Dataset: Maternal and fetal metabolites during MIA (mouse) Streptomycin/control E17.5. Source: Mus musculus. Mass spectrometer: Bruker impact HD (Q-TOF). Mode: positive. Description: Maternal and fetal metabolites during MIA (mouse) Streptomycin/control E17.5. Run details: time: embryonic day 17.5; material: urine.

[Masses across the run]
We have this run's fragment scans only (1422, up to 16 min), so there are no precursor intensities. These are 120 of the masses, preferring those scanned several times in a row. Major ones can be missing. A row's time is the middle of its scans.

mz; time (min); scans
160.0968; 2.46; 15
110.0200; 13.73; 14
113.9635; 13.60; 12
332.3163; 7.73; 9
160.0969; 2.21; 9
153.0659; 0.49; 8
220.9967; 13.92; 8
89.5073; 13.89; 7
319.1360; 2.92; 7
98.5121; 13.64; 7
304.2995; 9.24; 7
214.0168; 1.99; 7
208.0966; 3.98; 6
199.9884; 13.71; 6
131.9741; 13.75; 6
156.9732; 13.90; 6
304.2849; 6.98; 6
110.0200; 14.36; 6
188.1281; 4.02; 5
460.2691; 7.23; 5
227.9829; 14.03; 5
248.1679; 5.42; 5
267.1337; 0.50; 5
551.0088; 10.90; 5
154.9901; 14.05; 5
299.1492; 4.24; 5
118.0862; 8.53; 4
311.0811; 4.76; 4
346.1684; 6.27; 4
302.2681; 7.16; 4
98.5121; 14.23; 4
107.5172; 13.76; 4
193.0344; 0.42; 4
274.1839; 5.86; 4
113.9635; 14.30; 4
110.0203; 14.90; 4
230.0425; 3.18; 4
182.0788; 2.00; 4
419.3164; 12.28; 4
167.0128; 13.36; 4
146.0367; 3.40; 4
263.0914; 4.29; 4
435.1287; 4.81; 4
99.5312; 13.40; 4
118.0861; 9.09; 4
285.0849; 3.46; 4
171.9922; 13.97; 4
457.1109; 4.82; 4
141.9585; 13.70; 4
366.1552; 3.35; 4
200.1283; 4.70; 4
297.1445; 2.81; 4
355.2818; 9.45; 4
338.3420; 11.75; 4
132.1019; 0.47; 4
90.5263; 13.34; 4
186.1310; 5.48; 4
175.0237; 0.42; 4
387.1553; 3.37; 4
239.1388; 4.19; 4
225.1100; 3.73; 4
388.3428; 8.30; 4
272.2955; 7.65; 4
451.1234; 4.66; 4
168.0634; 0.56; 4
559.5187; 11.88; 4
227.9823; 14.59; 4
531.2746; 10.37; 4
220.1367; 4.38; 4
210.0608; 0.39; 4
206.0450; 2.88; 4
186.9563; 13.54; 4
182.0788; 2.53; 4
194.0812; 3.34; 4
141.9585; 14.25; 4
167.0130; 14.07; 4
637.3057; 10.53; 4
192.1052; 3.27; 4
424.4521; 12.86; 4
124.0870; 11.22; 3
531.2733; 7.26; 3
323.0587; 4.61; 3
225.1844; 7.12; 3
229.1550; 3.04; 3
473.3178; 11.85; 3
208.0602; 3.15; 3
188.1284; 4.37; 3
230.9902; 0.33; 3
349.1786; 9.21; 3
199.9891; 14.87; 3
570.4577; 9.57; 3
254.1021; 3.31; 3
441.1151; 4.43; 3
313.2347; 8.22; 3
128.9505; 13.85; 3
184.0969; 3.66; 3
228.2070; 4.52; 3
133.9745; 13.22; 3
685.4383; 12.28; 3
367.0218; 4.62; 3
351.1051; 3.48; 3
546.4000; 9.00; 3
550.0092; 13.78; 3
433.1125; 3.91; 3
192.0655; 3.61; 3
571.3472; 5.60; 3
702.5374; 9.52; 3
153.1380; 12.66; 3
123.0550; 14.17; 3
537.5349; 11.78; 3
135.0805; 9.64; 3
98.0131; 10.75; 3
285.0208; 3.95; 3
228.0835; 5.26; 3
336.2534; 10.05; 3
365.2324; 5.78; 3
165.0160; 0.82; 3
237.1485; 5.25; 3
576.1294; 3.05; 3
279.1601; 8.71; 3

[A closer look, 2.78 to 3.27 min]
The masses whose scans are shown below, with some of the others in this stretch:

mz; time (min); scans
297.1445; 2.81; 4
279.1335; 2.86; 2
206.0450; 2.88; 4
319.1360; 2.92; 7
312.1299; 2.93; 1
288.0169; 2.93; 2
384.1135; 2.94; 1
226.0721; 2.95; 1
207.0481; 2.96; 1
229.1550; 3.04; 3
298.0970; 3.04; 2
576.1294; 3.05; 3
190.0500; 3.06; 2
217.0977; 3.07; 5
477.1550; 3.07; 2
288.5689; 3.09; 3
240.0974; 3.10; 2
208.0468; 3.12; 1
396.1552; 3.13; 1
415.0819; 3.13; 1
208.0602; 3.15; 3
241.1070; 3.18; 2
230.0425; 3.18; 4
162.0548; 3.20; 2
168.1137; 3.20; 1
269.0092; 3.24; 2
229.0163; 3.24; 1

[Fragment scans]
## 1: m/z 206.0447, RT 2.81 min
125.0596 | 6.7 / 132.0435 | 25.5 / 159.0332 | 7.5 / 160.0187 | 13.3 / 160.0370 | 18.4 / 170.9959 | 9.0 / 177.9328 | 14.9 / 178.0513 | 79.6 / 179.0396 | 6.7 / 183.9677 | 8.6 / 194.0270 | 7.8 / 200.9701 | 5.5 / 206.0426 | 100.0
Losses from the precursor: C2H2O3 to 132.0435. Ranked ion formulas (unconfirmed): C10H8NO4+, score 0.73. If right, neutral C10H7NO4, [M+H]+. Under C10H8NO4+: fragment formulas: 178.0513 C9H8NO3+, 132.0435 C8H6NO+. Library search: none.

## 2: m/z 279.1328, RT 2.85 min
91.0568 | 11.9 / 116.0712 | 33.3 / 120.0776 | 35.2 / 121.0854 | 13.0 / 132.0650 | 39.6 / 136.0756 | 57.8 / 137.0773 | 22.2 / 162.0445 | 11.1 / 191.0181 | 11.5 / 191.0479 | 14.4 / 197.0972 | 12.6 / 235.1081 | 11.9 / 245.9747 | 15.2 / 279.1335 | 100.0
Best ion formula, uncertain: C14H19N2O4+. Another ion of the same compound would help confirm this. Estimated probability 0.50.
Peak formulas, by exact mass: 116.0712 = C5H10NO2+; 121.0854 = C5H13O3+; 132.0650 = C5H10NO3+; 136.0756 = C8H10NO+; 235.1081 = C12H15N2O3+ (loss of C2H4O); 279.1335 = precursor

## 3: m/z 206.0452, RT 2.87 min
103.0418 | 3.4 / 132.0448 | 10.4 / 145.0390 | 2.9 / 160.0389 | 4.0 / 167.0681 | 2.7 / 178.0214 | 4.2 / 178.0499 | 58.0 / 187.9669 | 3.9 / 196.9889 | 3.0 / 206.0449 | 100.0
Tentatively xanthurenic acid, O=C(O)c1cc(O)c2cccc(O)c2n1 (C10H7NO4, [M+H]+). A better scan would help confirm this. Estimated probability 0.62.
Peak formulas, by exact mass: 132.0448 = C8H6NO+ (loss of C2H2O3); 160.0389 = C9H6NO2+ (loss of CH2O2); 178.0499 = C9H8NO3+ (loss of CO); 206.0449 = precursor
Ranked candidates for C10H7NO4 [M+H]+: xanthurenic acid, O=C(O)c1cc(O)c2cccc(O)c2n1: 0.62; 6-hydroxykynurenic acid, O=C(O)c1cc(=O)c2cc(O)ccc2[nH]1: 0.04; something else: 0.34

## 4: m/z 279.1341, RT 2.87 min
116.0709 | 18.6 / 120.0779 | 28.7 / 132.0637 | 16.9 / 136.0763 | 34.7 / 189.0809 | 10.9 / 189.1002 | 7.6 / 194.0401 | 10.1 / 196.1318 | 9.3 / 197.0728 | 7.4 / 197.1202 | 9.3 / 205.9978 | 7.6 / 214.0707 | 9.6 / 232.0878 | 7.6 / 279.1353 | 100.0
Ion formula C14H19N2O4+; adduct and structure open. Another ion of the same compound would help confirm this.

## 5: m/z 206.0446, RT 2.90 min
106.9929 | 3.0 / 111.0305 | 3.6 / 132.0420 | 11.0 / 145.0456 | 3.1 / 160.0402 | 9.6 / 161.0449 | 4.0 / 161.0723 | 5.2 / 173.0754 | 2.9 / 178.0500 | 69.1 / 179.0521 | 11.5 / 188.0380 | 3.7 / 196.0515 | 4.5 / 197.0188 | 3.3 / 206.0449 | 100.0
Likely formula C10H7NO4 ([M+H]+, ion C10H8NO4+). A better scan would help confirm this. Estimated probability 0.86.
Peak formulas, by exact mass: 160.0402 = C9H6NO2+ (loss of CH2O2); 178.0500 = C9H8NO3+ (loss of CO); 206.0449 = precursor
Ranked candidates for C10H7NO4 [M+H]+: xanthurenic acid, O=C(O)c1cc(O)c2cccc(O)c2n1: 0.42; 6-hydroxykynurenic acid, O=C(O)c1cc(=O)c2cc(O)ccc2[nH]1: 0.03; something else: 0.55

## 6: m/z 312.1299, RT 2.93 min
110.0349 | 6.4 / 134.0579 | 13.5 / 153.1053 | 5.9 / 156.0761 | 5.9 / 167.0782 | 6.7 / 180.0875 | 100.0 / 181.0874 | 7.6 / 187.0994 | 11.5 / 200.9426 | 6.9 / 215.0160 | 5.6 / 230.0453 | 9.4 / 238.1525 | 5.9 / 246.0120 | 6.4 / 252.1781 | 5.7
Likely formula C12H17N5O5 ([M+H]+, ion C12H18N5O5+). Estimated probability 0.87. Class: Purine nucleosides.
Peak formulas, by exact mass: 110.0349 = C4H4N3O+; 156.0761 = C6H10N3O2+; 187.0994 = C10H11N4+
Ranked candidates for C12H17N5O5 [M+H]+: N2,N2-Dimethylguanosine, CN(C)c1nc2c(ncn2C2OC(CO)C(O)C2O)c(=O)[nH]1: 0.34; something else: 0.66

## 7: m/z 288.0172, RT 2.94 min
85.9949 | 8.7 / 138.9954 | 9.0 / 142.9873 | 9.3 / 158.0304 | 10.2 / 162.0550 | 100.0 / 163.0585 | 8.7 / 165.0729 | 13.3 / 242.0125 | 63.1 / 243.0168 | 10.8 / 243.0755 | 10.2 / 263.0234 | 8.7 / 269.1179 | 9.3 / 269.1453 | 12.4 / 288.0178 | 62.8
Best ion formula, uncertain: C10H10NO7S+. Estimated probability 0.57.
Peak formulas, by exact mass: 162.0550 = C9H8NO2+; 242.0125 = C9H8NO5S+ (loss of CH2O2); 288.0178 = precursor

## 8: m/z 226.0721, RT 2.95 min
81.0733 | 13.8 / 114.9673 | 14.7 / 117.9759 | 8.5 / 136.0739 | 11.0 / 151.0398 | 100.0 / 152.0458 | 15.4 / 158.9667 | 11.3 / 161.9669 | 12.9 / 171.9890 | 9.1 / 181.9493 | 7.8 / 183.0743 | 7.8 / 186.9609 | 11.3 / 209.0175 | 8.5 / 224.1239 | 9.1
Best ion formula, uncertain: C10H12NO5+. Estimated probability 0.57.
Peak formulas, by exact mass: 151.0398 = C8H7O3+ (loss of C2H5NO2)

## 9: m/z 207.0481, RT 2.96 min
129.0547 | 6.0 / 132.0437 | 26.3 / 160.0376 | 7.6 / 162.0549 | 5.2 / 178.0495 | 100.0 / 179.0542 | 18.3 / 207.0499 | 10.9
Tentatively xanthurenic acid, O=C(O)c1cc(O)c2cccc(O)c2n1 (C10H7NO4, [M+H]+). What was isolated is the M+1 isotope of that ion. Estimated probability 0.60.

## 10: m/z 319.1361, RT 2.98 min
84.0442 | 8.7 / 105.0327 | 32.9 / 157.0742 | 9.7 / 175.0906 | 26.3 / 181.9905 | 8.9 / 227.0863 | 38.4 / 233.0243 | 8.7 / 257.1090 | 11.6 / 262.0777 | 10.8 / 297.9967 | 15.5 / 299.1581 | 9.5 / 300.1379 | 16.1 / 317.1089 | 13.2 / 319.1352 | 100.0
Low-mass fragments fit 84.0442 C4H6NO+. Possible markers: 84.0442 (glutamate or glutamine fragment). No confident formula. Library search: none.

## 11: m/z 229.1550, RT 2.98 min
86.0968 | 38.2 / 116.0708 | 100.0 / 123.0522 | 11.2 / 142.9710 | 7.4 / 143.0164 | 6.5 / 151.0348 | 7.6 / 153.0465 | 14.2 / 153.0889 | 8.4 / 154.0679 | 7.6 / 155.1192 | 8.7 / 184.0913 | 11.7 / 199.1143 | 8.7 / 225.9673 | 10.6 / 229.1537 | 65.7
Likely formula C11H20N2O3 ([M+H]+, ion C11H21N2O3+). Estimated probability 0.70. Class: Carboxylic acids and derivatives.
Peak formulas, by exact mass: 86.0968 = C5H12N+; 116.0708 = C5H10NO2+; 155.1192 = C8H15N2O+ (loss of C3H6O2); 229.1537 = precursor
Ranked candidates for C11H20N2O3 [M+H]+: H-Ile-Pro-OH, CCC(C)C(N)C(=O)N1CCCC1C(=O)O: 0.19; Leucylproline, CC(C)CC(N)C(=O)N1CCCC1C(=O)O: 0.05; something else: 0.76

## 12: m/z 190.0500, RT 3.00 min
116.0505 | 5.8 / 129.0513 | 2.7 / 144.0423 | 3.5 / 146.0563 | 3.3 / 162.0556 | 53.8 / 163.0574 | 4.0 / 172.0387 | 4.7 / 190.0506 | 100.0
Likely formula C10H7NO3 ([M+H]+, ion C10H8NO3+). A better scan would help confirm this. Estimated probability 0.92.
Peak formulas, by exact mass: 116.0505 = C8H6N+ (loss of C2H2O3); 162.0556 = C9H8NO2+ (loss of CO); 172.0387 = C10H6NO2+ (loss of H2O); 190.0506 = precursor

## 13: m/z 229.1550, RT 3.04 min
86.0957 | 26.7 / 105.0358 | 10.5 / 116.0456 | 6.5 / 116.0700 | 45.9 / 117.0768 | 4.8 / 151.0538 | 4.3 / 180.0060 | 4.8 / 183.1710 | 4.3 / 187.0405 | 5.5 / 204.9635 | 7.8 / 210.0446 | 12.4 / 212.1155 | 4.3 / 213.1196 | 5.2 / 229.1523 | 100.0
Low-mass fragments fit 116.0700 C5H10NO2+, 86.0957 C5H12N+. Possible markers: 86.0957 (leucine or isoleucine immonium). Ranked ion formulas (unconfirmed): C11H21N2O3+, score 0.16. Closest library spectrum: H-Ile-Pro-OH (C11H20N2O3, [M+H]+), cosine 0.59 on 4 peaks; too weak to name it.

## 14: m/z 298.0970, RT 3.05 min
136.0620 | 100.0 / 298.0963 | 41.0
Tentatively 5'-methylthioadenosine, CSCC1OC(n2cnc3c(N)ncnc32)C(O)C1O (C11H15N5O3S, [M+H]+). Estimated probability 0.57. Class: 5'-deoxyribonucleosides.
Peak formulas, by exact mass: 136.0620 = C5H6N5+; 298.0963 = precursor
Ranked candidates for C11H15N5O3S [M+H]+: 5'-methylthioadenosine, CSCC1OC(n2cnc3c(N)ncnc32)C(O)C1O: 0.57; something else: 0.43

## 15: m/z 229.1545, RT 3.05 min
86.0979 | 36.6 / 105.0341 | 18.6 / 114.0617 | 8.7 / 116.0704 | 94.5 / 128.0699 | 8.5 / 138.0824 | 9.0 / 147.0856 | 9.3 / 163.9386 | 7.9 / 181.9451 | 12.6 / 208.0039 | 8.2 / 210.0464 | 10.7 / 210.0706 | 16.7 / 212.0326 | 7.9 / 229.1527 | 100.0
Low-mass fragments fit 116.0704 C5H10NO2+, 86.0979 C5H12N+. Possible markers: 86.0979 (leucine or isoleucine immonium). Ranked ion formulas (unconfirmed): C11H21N2O3+, score 0.24. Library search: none.

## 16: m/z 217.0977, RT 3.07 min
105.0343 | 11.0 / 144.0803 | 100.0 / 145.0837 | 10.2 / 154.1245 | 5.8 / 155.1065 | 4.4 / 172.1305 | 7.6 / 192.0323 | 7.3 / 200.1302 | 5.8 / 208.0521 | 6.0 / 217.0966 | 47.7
Likely formula C12H12N2O2 ([M+H]+, ion C12H13N2O2+). Estimated probability 0.93.
Peak formulas, by exact mass: 105.0343 = C7H5O+; 144.0803 = C10H10N+ (loss of C2H3NO2); 217.0966 = precursor

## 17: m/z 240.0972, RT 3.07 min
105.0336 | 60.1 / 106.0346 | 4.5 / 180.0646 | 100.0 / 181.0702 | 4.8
Best ion formula, uncertain: C10H14N3O4+. Estimated probability 0.58.
Peak formulas, by exact mass: 105.0336 = C7H5O+; 180.0646 = C9H10NO3+ (loss of CH4N2O)
Ranked candidates for C10H10N2O4 [M+NH4]+: NC(=O)OC(=O)CNC(=O)c1ccccc1 (in silico): 0.13; something else: 0.87

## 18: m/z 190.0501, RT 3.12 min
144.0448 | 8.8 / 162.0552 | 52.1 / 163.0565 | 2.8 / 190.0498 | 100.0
Ion formula C10H8NO3+; adduct and structure open. Estimated probability 1.00. Class: Quinolines and derivatives.
Peak formulas, by exact mass: 144.0448 = C9H6NO+ (loss of CH2O2); 162.0552 = C9H8NO2+ (loss of CO); 190.0498 = precursor

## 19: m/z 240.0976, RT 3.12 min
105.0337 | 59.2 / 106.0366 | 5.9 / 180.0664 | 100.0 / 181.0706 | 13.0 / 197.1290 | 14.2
Ranked ion formulas (unconfirmed): C10H14N3O4+, score 0.30. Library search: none.

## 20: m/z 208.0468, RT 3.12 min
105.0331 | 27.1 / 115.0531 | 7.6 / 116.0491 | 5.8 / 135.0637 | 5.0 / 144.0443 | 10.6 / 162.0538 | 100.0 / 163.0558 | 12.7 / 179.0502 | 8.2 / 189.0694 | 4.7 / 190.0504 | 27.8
No confident formula. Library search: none.

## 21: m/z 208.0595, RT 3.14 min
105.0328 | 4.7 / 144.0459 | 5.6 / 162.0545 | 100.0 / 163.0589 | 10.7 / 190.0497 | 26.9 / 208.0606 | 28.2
Ion formula C10H10NO4+; adduct and structure open. Estimated probability 0.91.
Peak formulas, by exact mass: 105.0328 = C7H5O+; 144.0459 = C9H6NO+ (loss of CH2O2 + H2O); 162.0545 = C9H8NO2+ (loss of CH2O2); 190.0497 = C10H8NO3+ (loss of H2O); 208.0606 = precursor

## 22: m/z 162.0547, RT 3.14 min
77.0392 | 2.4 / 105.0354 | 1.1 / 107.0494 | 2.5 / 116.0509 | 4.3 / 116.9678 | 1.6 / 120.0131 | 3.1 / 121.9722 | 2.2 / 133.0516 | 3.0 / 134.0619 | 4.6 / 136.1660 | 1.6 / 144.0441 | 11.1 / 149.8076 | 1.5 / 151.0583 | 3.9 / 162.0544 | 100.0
Ion formula C9H8NO2+; adduct and structure open. May be an in-source fragment. Estimated probability 1.00.
Peak formulas, by exact mass: 77.0392 = C6H5+ (loss of C3H3NO2); 107.0494 = C7H7O+ (loss of C2HNO); 116.0509 = C8H6N+ (loss of CH2O2); 144.0441 = C9H6NO+ (loss of H2O); 162.0544 = precursor

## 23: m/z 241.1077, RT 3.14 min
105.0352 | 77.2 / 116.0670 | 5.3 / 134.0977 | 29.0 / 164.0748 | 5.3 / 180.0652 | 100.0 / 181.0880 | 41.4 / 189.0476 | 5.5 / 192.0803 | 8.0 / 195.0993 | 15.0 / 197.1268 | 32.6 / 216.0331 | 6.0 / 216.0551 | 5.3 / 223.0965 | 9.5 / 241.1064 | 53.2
Losses from the precursor: C2H4O2 to 181.0880. Low-mass fragments fit 134.0977 C9H12N+. No confident formula. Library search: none.

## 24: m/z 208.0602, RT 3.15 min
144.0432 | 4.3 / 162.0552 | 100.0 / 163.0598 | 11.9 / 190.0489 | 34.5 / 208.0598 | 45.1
Likely formula C10H9NO4 ([M+H]+, ion C10H10NO4+). Estimated probability 0.97.
Peak formulas, by exact mass: 162.0552 = C9H8NO2+ (loss of CH2O2); 190.0489 = C10H8NO3+ (loss of H2O); 208.0598 = precursor
Ranked candidates for C10H9NO4 [M+H]+: 2-(6-hydroxy-2-oxo-1,3-dihydroindol-3-yl)acetic acid, O=C(O)CC1C(=O)Nc2cc(O)ccc21: 0.08; 2-(7-hydroxy-2-oxo-1,3-dihydroindol-3-yl)acetic acid, O=C(O)CC1C(=O)Nc2c(O)cccc21: 0.07; 2-(5-hydroxy-2-oxo-1,3-dihydroindol-3-yl)acetic acid, O=C(O)CC1C(=O)Nc2ccc(O)cc21 (in silico): 0.05; something else: 0.80

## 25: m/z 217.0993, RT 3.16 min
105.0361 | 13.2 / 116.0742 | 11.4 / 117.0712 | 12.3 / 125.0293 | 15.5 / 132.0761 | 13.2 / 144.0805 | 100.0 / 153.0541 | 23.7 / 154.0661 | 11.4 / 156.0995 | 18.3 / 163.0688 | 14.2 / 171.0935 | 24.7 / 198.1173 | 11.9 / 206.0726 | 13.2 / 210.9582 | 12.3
Best ion formula, uncertain: C12H13N2O2+. A better scan would help confirm this.

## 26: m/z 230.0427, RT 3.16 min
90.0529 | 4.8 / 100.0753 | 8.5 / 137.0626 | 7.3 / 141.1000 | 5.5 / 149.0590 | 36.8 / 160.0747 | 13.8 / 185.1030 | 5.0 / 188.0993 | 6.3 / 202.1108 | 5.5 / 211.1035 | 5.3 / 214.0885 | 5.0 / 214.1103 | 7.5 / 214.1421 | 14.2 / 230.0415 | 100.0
Elutes with scan 24, and the two masses fit one molecule, C10H9NO4, as [M+H]+ there and [M+Na]+ here. The ion is then C10H9NNaO4+.

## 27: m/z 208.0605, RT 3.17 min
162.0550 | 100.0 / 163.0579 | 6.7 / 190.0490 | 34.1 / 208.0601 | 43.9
Ion formula C10H10NO4+; adduct and structure open. Estimated probability 1.00.
Peak formulas, by exact mass: 162.0550 = C9H8NO2+ (loss of CH2O2); 190.0490 = C10H8NO3+ (loss of H2O); 208.0601 = precursor

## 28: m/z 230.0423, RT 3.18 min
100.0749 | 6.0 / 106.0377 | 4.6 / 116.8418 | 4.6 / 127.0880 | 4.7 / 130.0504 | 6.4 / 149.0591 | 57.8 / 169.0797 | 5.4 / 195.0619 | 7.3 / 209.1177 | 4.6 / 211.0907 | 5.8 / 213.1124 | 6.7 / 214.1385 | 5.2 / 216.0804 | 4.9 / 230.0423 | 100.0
Comes out with scan 24, and the two masses fit one molecule, C10H9NO4, as [M+H]+ there and [M+Na]+ here. That would make the ion C10H9NNaO4+.
Peak formulas, by exact mass: 149.0591 = C9H9O2+ (loss of CNNaO2); 230.0423 = precursor

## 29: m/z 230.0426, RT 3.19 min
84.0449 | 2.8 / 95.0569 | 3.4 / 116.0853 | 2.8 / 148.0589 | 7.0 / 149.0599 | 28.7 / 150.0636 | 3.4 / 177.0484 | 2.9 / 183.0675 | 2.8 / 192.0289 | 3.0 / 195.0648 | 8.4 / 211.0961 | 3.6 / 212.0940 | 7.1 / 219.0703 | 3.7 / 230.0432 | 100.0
Comes out with scan 24, and together they fit one molecule, C10H9NO4, as [M+H]+ there and [M+Na]+ here. The ion is then C10H9NNaO4+.

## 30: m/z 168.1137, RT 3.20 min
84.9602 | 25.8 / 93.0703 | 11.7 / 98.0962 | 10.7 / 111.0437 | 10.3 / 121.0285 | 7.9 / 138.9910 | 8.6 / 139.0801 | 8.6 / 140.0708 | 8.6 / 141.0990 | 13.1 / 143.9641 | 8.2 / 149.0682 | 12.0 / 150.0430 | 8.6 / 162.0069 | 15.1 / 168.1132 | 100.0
Low-mass fragments fit 98.0962 C6H12N+, 93.0703 C7H9+. No confident formula. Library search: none.

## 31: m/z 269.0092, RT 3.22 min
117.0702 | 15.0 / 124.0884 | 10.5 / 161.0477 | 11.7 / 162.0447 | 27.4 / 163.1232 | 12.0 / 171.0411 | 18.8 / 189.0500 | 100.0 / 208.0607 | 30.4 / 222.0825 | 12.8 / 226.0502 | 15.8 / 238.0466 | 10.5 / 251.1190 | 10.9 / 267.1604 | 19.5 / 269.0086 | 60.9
Best ion formula, uncertain: C9H10NaO6S+. A better scan would help confirm this. Much of the strong signal is not assigned to this ion.

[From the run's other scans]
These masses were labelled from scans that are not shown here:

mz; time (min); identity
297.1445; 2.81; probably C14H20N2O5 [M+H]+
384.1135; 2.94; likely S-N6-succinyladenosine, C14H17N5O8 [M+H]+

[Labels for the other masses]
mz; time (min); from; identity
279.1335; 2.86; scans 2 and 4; tentatively C14H19N2O4+
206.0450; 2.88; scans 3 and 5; tentatively xanthurenic acid, C10H7NO4 [M+H]+
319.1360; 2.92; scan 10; unknown
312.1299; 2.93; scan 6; probably C12H17N5O5 [M+H]+
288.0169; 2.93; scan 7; tentatively C10H10NO7S+
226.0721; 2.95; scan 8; tentatively C10H12NO5+
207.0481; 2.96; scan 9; perhaps an isotope peak of C10H8NO4+
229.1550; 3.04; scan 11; probably C11H20N2O3 [M+H]+
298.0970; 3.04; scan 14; tentatively 5'-methylthioadenosine, C11H15N5O3S [M+H]+
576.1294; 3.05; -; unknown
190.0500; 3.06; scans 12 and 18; probably C10H7NO3 [M+H]+
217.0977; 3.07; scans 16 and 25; probably C12H12N2O2 [M+H]+
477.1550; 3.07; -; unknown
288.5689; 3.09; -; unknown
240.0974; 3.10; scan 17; tentatively C10H14N3O4+
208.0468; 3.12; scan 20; unknown
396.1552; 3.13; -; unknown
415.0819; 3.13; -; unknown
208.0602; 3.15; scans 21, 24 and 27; probably C10H9NO4 [M+H]+
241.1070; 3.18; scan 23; unknown
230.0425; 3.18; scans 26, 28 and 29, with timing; probably [M+Na]+ of the molecule that gives 208.0602 (C10H9NO4)
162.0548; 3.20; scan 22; C9H8NO2+
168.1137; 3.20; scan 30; unknown
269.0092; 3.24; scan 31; tentatively C9H10NaO6S+ (the spectrum may be mixed)
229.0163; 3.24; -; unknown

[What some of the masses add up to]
- At 3.15 min, 2 masses probably come from one molecule, C10H9NO4: 208.0602 [M+H]+ and 230.0425 [M+Na]+.